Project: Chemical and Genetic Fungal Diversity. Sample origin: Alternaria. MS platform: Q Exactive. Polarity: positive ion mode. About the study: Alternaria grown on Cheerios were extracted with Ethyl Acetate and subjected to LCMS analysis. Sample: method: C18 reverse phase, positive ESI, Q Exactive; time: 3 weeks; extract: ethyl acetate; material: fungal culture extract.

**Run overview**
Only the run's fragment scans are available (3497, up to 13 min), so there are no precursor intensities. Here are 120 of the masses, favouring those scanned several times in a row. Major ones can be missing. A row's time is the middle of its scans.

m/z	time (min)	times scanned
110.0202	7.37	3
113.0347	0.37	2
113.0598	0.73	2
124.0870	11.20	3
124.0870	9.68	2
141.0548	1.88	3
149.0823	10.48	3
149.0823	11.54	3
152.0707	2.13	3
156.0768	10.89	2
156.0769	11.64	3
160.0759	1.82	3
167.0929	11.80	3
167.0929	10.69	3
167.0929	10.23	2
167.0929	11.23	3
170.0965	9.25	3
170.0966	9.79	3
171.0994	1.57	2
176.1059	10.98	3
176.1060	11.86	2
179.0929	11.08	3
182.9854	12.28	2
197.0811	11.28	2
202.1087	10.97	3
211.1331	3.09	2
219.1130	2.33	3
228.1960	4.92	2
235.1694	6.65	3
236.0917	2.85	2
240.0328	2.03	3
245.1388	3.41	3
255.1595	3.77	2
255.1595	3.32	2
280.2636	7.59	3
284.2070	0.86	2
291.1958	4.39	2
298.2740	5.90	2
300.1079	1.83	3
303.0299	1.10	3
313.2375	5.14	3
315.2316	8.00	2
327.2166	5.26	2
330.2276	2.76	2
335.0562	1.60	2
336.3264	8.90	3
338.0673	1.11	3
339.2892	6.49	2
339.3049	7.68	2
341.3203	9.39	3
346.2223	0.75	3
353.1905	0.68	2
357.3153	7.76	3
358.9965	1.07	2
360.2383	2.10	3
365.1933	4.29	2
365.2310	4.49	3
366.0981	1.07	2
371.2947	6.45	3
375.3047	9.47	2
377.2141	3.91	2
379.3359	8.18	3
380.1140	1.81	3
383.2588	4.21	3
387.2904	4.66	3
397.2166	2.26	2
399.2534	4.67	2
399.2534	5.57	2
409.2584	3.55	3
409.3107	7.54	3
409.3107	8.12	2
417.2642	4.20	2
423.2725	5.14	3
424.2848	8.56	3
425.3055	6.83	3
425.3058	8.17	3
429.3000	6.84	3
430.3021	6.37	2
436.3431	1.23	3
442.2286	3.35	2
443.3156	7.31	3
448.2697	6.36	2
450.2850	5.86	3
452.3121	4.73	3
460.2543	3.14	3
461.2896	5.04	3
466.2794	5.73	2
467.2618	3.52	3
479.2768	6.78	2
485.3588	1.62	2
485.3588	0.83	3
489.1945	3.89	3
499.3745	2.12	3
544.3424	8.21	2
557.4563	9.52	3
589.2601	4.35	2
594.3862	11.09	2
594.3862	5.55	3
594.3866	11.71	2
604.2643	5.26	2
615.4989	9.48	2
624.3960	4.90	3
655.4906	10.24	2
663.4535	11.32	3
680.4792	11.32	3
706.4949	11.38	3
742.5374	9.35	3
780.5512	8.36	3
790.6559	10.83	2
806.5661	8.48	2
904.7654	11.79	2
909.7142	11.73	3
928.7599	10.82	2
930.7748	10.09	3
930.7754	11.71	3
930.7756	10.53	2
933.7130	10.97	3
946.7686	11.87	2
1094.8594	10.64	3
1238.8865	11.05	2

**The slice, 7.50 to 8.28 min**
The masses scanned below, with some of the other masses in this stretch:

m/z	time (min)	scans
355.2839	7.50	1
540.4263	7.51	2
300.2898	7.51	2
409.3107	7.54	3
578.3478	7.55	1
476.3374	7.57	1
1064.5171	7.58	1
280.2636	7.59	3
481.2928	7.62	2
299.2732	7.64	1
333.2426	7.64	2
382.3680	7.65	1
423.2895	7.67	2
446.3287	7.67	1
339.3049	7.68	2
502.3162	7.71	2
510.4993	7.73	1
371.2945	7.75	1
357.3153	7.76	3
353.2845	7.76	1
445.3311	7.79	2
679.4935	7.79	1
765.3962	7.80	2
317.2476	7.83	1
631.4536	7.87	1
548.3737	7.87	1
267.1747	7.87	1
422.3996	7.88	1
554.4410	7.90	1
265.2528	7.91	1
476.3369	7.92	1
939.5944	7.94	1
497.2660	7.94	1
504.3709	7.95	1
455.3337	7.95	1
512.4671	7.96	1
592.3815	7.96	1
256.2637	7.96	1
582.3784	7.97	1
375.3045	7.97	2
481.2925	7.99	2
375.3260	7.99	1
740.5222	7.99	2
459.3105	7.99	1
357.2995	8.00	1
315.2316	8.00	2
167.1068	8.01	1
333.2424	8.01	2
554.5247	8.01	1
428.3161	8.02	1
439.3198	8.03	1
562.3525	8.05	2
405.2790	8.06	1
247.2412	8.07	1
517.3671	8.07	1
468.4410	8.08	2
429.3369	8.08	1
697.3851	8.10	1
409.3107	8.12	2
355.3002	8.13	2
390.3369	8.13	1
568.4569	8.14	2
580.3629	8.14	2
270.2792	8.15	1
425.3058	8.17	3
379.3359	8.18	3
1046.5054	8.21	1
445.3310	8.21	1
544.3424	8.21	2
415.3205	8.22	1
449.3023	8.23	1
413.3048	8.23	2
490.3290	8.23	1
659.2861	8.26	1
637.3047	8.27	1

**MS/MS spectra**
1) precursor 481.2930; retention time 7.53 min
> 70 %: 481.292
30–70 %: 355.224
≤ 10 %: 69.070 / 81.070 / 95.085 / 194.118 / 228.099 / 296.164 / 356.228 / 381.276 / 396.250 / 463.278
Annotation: Likely formula C28H42O5 ([M+Na]+, ion C28H42NaO5+). (p = 0.82). Likely class: Prenol lipids.
Fragment ions:
- 355.224 C21H32NaO3+
- 481.292 C28H42NaO5+ precursor

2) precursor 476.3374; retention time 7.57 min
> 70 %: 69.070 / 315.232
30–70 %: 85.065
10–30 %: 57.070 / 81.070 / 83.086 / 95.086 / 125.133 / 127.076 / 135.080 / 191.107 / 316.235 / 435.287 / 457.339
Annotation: Comes out with scan 1, and the two masses fit one molecule, C28H42O5, as [M+Na]+ there and [M+NH4]+ here. Tentatively Chaxine B, CC(C)C(C)C=CC(C)C1CCC2C(=CC(=O)OC3(C)CCC(O)CC3=O)C(=O)CCC21C or a related isomer (C28H42O5, [M+NH4]+). (p = 0.50).
Ranked candidates for C28H42O5 [M+NH4]+:
- Chaxine B, CC(C)C(C)C=CC(C)C1CCC2C(=CC(=O)OC3(C)CCC(O)CC3=O)C(=O)CCC21C: 33%
- CC(C)C(C)C=CC(C)C1CCC2C(=CC(=O)OC3CCC(C)(O)C(=O)C3)C(=O)CCC21C: 14%
- something else: 53%
Fragment ions:
- 57.070 C4H9+
- 69.070 C5H9+
- 81.070 C6H9+
- 83.086 C6H11+
- 85.065 C5H9O+
- 95.086 C7H11+
- 125.133 C9H17+
- 127.076 C7H11O2+
- 135.080 C9H11O+
- 191.107 C12H15O2+
- 315.232 C21H31O2+

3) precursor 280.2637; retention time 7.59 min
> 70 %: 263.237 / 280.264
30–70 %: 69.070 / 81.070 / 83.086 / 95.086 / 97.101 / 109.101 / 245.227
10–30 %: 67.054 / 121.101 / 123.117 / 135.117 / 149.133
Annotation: Tentatively the lipid FA 18:2 amide (C18H33NO, [M+H]+). (p = 0.66).
Fragment ions:
- 67.054 C5H7+
- 69.070 C5H9+
- 81.070 C6H9+
- 83.086 C6H11+
- 95.086 C7H11+
- 97.101 C7H13+
- 109.101 C8H13+
- 135.117 C10H15+
- 149.133 C11H17+
- 245.227 C18H29+ (loss of H2O + NH3)
- 263.237 C18H31O+ (loss of NH3)
- 280.264 C18H34NO+ precursor

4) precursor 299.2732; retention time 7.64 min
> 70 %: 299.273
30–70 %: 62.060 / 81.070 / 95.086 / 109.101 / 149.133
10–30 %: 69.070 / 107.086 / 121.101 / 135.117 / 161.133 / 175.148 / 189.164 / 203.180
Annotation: Composition C22H35+; not identified further. (p = 0.98).
Fragment ions:
- 69.070 C5H9+
- 81.070 C6H9+
- 95.086 C7H11+
- 107.086 C8H11+
- 109.101 C8H13+
- 135.117 C10H15+
- 149.133 C11H17+
- 161.133 C12H17+
- 175.148 C13H19+
- 189.164 C14H21+
- 203.180 C15H23+ (loss of C7H12)
- 299.273 C22H35+ precursor

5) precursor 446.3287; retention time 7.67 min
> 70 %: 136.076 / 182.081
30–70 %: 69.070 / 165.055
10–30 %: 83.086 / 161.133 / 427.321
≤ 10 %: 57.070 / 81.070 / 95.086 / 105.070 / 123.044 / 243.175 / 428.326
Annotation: Composition C27H44NO4+; not identified further. (p = 1.00). Likely class: Carboxylic acids and derivatives.
Fragment ions:
- 57.070 C4H9+
- 69.070 C5H9+
- 81.070 C6H9+
- 83.086 C6H11+
- 95.086 C7H11+
- 105.070 C8H9+
- 123.044 C7H7O2+
- 136.076 C8H10NO+
- 161.133 C12H17+
- 165.055 C9H9O3+
- 182.081 C9H12NO3+
- 243.175 C17H23O+

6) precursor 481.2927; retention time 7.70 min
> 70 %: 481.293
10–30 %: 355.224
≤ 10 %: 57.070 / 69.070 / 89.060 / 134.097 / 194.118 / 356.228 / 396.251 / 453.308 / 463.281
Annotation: Comes out with scan 2, and the two masses fit one molecule, C28H42O5, as [M+NH4]+ there and [M+Na]+ here. That would make the ion C28H42NaO5+.
Fragment ions:
- 355.224 C21H32NaO3+
- 481.293 C28H42NaO5+ precursor

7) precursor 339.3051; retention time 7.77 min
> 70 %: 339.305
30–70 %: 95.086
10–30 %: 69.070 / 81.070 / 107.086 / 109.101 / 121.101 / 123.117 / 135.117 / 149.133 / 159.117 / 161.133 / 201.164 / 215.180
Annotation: Ion formula probably C25H39+. (p = 0.58).
Ranked candidates for C25H42O2 [M+H-2H2O]+:
- CC(=CCCC(C)C1CCC2(C)CC3(O)C(C)CCC3C(C)=CCC12)CO: 11%
- CC(=CCCC(C)C1(O)CCC(C)=CCC=C(C)CCC=C(C)CC1)CO: 4%
- something else: 85%
Fragment ions:
- 69.070 C5H9+
- 81.070 C6H9+
- 95.086 C7H11+
- 107.086 C8H11+
- 109.101 C8H13+
- 135.117 C10H15+
- 149.133 C11H17+
- 159.117 C12H15+
- 161.133 C12H17+
- 201.164 C15H21+
- 215.180 C16H23+
- 339.305 C25H39+ precursor

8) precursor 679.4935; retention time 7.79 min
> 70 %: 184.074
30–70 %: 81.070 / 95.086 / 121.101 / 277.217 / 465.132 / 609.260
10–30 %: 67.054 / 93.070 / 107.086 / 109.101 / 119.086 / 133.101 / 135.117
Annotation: Fragments with one fitting formula: 135.117 C10H15+, 119.086 C9H11+, 109.101 C8H13+, 107.086 C8H11+, 95.086 C7H11+, 93.070 C7H9+, 81.070 C6H9+, 67.054 C5H7+.

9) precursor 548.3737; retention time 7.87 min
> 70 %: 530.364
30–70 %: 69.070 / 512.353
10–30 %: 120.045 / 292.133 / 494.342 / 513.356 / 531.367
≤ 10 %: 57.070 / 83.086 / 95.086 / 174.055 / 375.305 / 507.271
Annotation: Ion formula probably C35H50NO4+. (p = 0.83).
Fragment ions:
- 57.070 C4H9+
- 69.070 C5H9+
- 83.086 C6H11+
- 95.086 C7H11+
- 120.045 C7H6NO+
- 174.055 C10H8NO2+
- 292.133 C19H18NO2+
- 375.305 C28H39+
- 494.342 C35H44NO+ (loss of 3 H2O)
- 512.353 C35H46NO2+ (loss of 2 H2O)
- 530.364 C35H48NO3+ (loss of H2O)

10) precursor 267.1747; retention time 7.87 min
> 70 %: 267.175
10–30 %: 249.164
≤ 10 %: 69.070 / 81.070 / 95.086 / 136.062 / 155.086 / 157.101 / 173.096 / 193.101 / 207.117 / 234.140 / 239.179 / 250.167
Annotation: Composition C19H23O+; not identified further. (p = 1.00).
Fragment ions:
- 69.070 C5H9+
- 81.070 C6H9+
- 95.086 C7H11+
- 155.086 C12H11+
- 157.101 C12H13+
- 173.096 C12H13O+ (loss of C7H10)
- 193.101 C15H13+ (loss of C4H10O)
- 207.117 C16H15+ (loss of C3H8O)
- 234.140 C18H18+•
- 239.179 C18H23+ (loss of CO)
- 249.164 C19H21+ (loss of H2O)
- 267.175 C19H23O+ precursor

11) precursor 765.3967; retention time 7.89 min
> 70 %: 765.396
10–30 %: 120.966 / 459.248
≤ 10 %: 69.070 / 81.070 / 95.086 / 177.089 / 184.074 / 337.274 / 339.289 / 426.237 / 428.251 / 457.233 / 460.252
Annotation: Fragments with one fitting formula: 95.086 C7H11+, 81.070 C6H9+, 69.070 C5H9+.

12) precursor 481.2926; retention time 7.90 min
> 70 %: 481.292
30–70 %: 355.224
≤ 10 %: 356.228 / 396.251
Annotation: Likely formula C28H42O5 ([M+Na]+, ion C28H42NaO5+). (p = 0.84). Likely class: Prenol lipids.
Fragment ions:
- 355.224 C21H32NaO3+
- 481.292 C28H42NaO5+ precursor

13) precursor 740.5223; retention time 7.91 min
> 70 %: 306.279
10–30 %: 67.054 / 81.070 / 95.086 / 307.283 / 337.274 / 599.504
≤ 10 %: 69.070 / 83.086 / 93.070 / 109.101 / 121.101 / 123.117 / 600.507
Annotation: Likely formula C41H74NO8P ([M+H]+, ion C41H75NO8P+). (p = 0.99). Likely class: Glycerophospholipids.
Fragment ions:
- 67.054 C5H7+
- 69.070 C5H9+
- 81.070 C6H9+
- 83.086 C6H11+
- 93.070 C7H9+
- 95.086 C7H11+
- 109.101 C8H13+
- 306.279 C20H36NO+
- 337.274 C21H37O3+
- 599.504 C39H67O4+

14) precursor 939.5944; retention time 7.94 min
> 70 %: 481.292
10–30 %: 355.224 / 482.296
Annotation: Appears at about the same time as scan 12, and together they fit one molecule, C28H42O5, as [M+Na]+ there and [2M+Na]+ here. Tentatively Chaxine B, CC(C)C(C)C=CC(C)C1CCC2C(=CC(=O)OC3(C)CCC(O)CC3=O)C(=O)CCC21C or a related isomer (C28H42O5, [2M+Na]+). This ion alone may not settle the call. (p = 0.50).
Fragment ions:
- 355.224 C21H32NaO3+
- 481.292 C28H42NaO5+

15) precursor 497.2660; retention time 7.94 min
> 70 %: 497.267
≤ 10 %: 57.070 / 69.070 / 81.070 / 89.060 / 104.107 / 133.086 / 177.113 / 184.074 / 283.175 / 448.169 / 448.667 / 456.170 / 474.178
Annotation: Elutes with scan 14, and together they fit one molecule, C28H42O5, as [2M+Na]+ there and [M+K]+ here. Without that clue: Fragments with one fitting formula: 104.107 C5H14NO+, 89.060 C4H9O2+, 81.070 C6H9+, 69.070 C5H9+, 57.070 C4H9+. Possible markers: 89.060 (polyethylene glycol unit).

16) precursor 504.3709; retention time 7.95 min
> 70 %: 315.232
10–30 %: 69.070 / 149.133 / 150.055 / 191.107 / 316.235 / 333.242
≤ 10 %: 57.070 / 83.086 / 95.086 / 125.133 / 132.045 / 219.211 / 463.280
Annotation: Likely formula C30H46O5 ([M+NH4]+, ion C30H50NO5+). (p = 0.88).
Fragment ions:
- 57.070 C4H9+
- 69.070 C5H9+
- 83.086 C6H11+
- 95.086 C7H11+
- 125.133 C9H17+
- 149.133 C11H17+
- 150.055 C8H8NO2+
- 191.107 C12H15O2+
- 219.211 C16H27+
- 315.232 C21H31O2+
- 333.242 C21H33O3+

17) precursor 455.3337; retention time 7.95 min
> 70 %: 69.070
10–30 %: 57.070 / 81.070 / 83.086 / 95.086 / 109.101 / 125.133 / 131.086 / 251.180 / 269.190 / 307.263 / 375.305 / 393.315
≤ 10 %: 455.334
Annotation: Fragments with one fitting formula: 131.086 C10H11+, 125.133 C9H17+, 109.101 C8H13+, 95.086 C7H11+, 83.086 C6H11+, 81.070 C6H9+, 69.070 C5H9+, 57.070 C4H9+.

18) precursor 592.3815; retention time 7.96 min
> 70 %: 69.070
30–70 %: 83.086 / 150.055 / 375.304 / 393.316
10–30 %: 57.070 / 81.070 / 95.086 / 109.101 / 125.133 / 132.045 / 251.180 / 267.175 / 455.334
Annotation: Fragments with one fitting formula: 125.133 C9H17+, 109.101 C8H13+, 95.086 C7H11+, 83.086 C6H11+, 81.070 C6H9+, 69.070 C5H9+, 57.070 C4H9+. Ranked ion formulas (unconfirmed): C31H55NNaO8+, score 0.18.

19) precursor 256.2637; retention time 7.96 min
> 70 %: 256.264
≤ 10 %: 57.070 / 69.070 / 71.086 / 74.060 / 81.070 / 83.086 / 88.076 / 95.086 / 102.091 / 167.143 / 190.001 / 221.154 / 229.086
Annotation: Likely Palmitamide, CCCCCCCCCCCCCCCC(N)=O or a close isomer (C16H33NO, [M+H]+). (p = 0.81). Likely class: Fatty Acyls.
Fragment ions:
- 57.070 C4H9+
- 69.070 C5H9+
- 71.086 C5H11+
- 74.060 C3H8NO+
- 81.070 C6H9+
- 83.086 C6H11+
- 88.076 C4H10NO+
- 95.086 C7H11+
- 102.091 C5H12NO+
- 256.264 C16H34NO+ precursor

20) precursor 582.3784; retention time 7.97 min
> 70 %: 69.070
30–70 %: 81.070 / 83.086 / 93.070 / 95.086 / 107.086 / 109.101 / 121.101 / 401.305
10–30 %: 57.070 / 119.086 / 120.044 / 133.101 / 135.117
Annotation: Ion formula probably C35H52NO6+. (p = 0.78).
Fragment ions:
- 57.070 C4H9+
- 69.070 C5H9+
- 81.070 C6H9+
- 83.086 C6H11+
- 93.070 C7H9+
- 95.086 C7H11+
- 107.086 C8H11+
- 109.101 C8H13+
- 119.086 C9H11+
- 120.044 C7H6NO+
- 135.117 C10H15+
- 401.305 C26H41O3+

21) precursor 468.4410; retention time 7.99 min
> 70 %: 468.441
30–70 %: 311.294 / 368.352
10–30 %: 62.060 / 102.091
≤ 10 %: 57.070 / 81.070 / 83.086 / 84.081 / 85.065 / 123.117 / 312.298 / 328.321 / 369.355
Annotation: Likely CCCCCCCCCCCCCCCCCC(=O)OCCN1C(C)(C)CC(O)CC1(C)C or a close isomer (C29H57NO3, [M+H]+). (p = 0.71). Likely class: Fatty Acyls.
Fragment ions:
- 57.070 C4H9+
- 62.060 C2H8NO+
- 81.070 C6H9+
- 84.081 C5H10N+
- 85.065 C5H9O+
- 102.091 C5H12NO+
- 311.294 C20H39O2+
- 328.321 C20H42NO2+
- 368.352 C23H46NO2+
- 468.441 C29H58NO3+ precursor

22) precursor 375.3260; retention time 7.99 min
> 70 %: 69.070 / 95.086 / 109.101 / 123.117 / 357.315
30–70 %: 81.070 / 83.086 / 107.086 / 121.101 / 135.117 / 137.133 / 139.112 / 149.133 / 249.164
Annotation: Mass differences fit H2O to 357.315. Fragments with one fitting formula: 149.133 C11H17+, 139.112 C9H15O+, 137.133 C10H17+, 135.117 C10H15+, 109.101 C8H13+, 107.086 C8H11+, 95.086 C7H11+, 83.086 C6H11+, 81.070 C6H9+, 69.070 C5H9+.

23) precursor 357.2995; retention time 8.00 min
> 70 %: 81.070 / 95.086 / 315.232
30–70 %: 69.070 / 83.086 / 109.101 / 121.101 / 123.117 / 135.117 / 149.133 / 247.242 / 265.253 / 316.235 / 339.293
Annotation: Composition C21H41O4+; not identified further. (p = 1.00). Likely class: Glycerolipids.
Fragment ions:
- 69.070 C5H9+
- 81.070 C6H9+
- 83.086 C6H11+
- 95.086 C7H11+
- 109.101 C8H13+
- 135.117 C10H15+
- 149.133 C11H17+
- 247.242 C18H31+
- 265.253 C18H33O+ (loss of C3H8O3)

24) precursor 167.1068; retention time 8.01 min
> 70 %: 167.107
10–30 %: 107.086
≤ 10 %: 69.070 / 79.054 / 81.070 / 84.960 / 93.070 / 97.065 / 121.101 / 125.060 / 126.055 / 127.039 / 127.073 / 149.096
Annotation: Mass differences fit H2O to 149.096, C3H6 to 125.060, C2H4O2 to 107.086. Ranked ion formulas (unconfirmed): C10H15O2+, score 0.80. Assuming C10H15O2+: fragment formulas: 149.096 C10H13O+, 125.060 C7H9O2+, 107.086 C8H11+, 97.065 C6H9O+, 93.070 C7H9+, 81.070 C6H9+, 79.054 C6H7+, 69.070 C5H9+.

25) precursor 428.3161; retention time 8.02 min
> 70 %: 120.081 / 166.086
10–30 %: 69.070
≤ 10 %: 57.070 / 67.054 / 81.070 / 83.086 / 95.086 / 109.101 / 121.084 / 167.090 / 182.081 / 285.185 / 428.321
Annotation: [M+H]+ of FA 18:2 amide of phenylalanine, C27H41NO3; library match, given at the level the spectrum supports. (N-acyl amide).
Fragment ions:
- 57.070 C4H9+
- 67.054 C5H7+
- 69.070 C5H9+
- 81.070 C6H9+
- 83.086 C6H11+
- 95.086 C7H11+
- 109.101 C8H13+
- 120.081 C8H10N+
- 166.086 C9H12NO2+
- 182.081 C9H12NO3+
- 285.185 C19H25O2+
- 428.321 C27H42NO3+ precursor

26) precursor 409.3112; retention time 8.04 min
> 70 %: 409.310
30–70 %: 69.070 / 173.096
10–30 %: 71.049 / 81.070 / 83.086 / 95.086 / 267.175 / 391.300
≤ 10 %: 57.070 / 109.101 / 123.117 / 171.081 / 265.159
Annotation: Ion formula probably C28H41O2+. (p = 0.59).
Fragment ions:
- 57.070 C4H9+
- 69.070 C5H9+
- 71.049 C4H7O+
- 81.070 C6H9+
- 83.086 C6H11+
- 95.086 C7H11+
- 109.101 C8H13+
- 171.081 C12H11O+
- 173.096 C12H13O+
- 265.159 C19H21O+
- 267.175 C19H23O+
- 391.300 C28H39O+ (loss of H2O)
- 409.310 C28H41O2+ precursor

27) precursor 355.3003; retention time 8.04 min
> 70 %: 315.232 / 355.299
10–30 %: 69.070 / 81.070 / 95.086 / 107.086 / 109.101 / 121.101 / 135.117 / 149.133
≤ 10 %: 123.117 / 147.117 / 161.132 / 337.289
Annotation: Composition C25H39O+; not identified further. A better scan would help confirm this. (p = 0.92).
Fragment ions:
- 69.070 C5H9+
- 81.070 C6H9+
- 95.086 C7H11+
- 107.086 C8H11+
- 109.101 C8H13+
- 135.117 C10H15+
- 147.117 C11H15+
- 149.133 C11H17+
- 161.132 C12H17+
- 337.289 C25H37+ (loss of H2O)
- 355.299 C25H39O+ precursor

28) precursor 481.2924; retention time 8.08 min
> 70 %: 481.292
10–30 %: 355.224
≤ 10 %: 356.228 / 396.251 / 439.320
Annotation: Comes out with scan 14, and the two masses fit one molecule, C28H42O5, as [2M+Na]+ there and [M+Na]+ here. That would make the ion C28H42NaO5+.
Fragment ions:
- 355.224 C21H32NaO3+
- 481.292 C28H42NaO5+ precursor

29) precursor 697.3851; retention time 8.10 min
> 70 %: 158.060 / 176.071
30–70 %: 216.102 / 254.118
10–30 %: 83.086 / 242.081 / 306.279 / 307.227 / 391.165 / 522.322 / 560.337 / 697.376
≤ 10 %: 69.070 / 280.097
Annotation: Fragments with one fitting formula: 83.086 C6H11+, 69.070 C5H9+. Ranked ion formulas (unconfirmed): C42H53N2O7+, score 0.21.

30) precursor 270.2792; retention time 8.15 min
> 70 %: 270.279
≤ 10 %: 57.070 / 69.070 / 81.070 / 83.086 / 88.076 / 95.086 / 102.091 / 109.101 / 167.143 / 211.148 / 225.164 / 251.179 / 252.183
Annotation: Composition C17H36NO+; not identified further. (p = 0.96).
Ranked candidates for C17H35NO [M+H]+:
- Heptadecanamide, CCCCCCCCCCCCCCCCC(N)=O: 21%
- something else: 79%
Fragment ions:
- 57.070 C4H9+
- 69.070 C5H9+
- 81.070 C6H9+
- 83.086 C6H11+
- 88.076 C4H10NO+
- 95.086 C7H11+
- 102.091 C5H12NO+
- 109.101 C8H13+
- 270.279 C17H36NO+ precursor

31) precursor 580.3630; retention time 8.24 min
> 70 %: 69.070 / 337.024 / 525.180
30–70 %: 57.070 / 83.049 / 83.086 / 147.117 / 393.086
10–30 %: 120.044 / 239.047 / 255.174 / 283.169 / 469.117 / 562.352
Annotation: Mass differences fit H2O to 562.352. Fragments with one fitting formula: 147.117 C11H15+, 83.086 C6H11+, 83.049 C5H7O+, 69.070 C5H9+, 57.070 C4H9+.

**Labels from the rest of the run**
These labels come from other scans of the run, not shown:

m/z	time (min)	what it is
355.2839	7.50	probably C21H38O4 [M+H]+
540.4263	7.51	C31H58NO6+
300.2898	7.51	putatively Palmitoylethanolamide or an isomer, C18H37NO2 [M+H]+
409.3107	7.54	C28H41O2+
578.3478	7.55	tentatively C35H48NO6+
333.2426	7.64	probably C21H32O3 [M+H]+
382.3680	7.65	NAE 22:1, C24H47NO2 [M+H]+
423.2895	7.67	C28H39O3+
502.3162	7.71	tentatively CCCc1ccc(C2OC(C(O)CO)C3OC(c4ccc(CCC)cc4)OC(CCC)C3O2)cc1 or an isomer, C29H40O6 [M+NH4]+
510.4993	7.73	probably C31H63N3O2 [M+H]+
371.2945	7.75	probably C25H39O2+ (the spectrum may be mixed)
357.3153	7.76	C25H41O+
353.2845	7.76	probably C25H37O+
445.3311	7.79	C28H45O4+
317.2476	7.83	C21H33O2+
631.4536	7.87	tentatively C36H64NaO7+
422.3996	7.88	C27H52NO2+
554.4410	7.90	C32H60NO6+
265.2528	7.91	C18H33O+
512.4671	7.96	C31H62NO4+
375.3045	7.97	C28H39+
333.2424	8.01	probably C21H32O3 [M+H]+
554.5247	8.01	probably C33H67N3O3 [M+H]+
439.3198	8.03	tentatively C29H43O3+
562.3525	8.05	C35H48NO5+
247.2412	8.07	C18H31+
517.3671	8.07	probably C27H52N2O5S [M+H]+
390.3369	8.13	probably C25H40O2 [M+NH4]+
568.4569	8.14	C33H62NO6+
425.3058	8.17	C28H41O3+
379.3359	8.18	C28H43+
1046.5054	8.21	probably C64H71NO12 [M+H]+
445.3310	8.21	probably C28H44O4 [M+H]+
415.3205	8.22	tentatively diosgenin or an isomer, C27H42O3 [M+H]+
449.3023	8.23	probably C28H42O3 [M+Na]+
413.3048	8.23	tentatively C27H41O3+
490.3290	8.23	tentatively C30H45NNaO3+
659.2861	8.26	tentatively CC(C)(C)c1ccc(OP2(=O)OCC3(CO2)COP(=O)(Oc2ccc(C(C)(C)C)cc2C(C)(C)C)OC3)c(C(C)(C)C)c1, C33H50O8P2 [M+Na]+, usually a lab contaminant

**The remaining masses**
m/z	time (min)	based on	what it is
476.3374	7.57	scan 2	tentatively Chaxine B or an isomer, C28H42O5 [M+NH4]+
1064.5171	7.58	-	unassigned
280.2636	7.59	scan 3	tentatively FA 18:2 amide, C18H33NO [M+H]+
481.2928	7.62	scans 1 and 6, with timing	probably [M+Na]+ of the molecule that gives 476.3374 (tentatively Chaxine B or an isomer)
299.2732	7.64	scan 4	C22H35+
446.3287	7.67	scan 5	C27H44NO4+
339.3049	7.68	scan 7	tentatively C25H39+
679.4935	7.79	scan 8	unassigned
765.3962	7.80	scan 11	unassigned
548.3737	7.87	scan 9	tentatively C35H50NO4+
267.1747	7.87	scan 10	C19H23O+
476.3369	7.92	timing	probably [M+NH4]+ of the molecule that gives 939.5944 (tentatively Chaxine B or an isomer)
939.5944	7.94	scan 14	tentatively Chaxine B or an isomer, C28H42O5 [2M+Na]+
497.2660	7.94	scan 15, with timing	probably [M+K]+ of the molecule that gives 939.5944 (tentatively Chaxine B or an isomer)
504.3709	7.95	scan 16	probably C30H46O5 [M+NH4]+
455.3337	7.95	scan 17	unassigned
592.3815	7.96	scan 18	unassigned
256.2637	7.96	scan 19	likely Palmitamide or an isomer, C16H33NO [M+H]+, usually a lab contaminant
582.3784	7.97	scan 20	tentatively C35H52NO6+
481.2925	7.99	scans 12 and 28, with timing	probably [M+Na]+ of the molecule that gives 939.5944 (tentatively Chaxine B or an isomer)
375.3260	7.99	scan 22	unassigned
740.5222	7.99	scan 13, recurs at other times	probably C41H74NO8P [M+H]+ (perhaps background, or a peak's tail)
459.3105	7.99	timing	probably [M+H]+ of the molecule that gives 939.5944 (tentatively Chaxine B or an isomer)
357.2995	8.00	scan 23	C21H41O4+
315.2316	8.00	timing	probably [M+H-H2O]+ of the molecule that gives 333.2424 (C21H32O3)
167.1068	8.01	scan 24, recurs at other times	unassigned (perhaps background, or a peak's tail)
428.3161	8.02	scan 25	putatively FA 18:2 amide of phenylalanine, C27H41NO3 [M+H]+
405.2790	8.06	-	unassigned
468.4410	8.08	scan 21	likely CCCCCCCCCCCCCCCCCC(=O)OCCN1C(C)(C)CC(O)CC1(C)C or an isomer, C29H57NO3 [M+H]+, usually a lab contaminant
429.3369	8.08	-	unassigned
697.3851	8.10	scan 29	unassigned
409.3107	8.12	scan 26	tentatively C28H41O2+
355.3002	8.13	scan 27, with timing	probably [M+H-H2O]+ of the molecule that gives 390.3369 (C25H40O2)
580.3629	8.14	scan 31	unassigned
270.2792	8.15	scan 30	C17H36NO+
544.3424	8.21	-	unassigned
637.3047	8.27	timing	probably [M+H]+ of the molecule that gives 659.2861 (C33H50O8P2), usually a lab contaminant

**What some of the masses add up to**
- At 7.57 min, 2 masses probably come from one molecule, tentatively Chaxine B or an isomer (C28H42O5): 476.3374 [M+NH4]+ and 481.2928 [M+Na]+.
- At 7.94 min, 5 masses probably come from one molecule, tentatively Chaxine B or an isomer (C28H42O5): 939.5944 [2M+Na]+, 459.3105 [M+H]+, 481.2925 [M+Na]+, 476.3369 [M+NH4]+ and 497.2660 [M+K]+.
- At 8.01 min, 2 masses probably come from one molecule, C21H32O3: 333.2424 [M+H]+ and 315.2316 [M+H-H2O]+.
- At 8.13 min, 2 masses probably come from one molecule, C25H40O2: 390.3369 [M+NH4]+ and 355.3002 [M+H-H2O]+.
- At 8.26 min, 2 masses probably come from one molecule, tentatively CC(C)(C)c1ccc(OP2(=O)OCC3(CO2)COP(=O)(Oc2ccc(C(C)(C)C)cc2C(C)(C)C)OC3)c(C(C)(C)C)c1 (C33H50O8P2), usually a lab contaminant: 659.2861 [M+Na]+ and 637.3047 [M+H]+.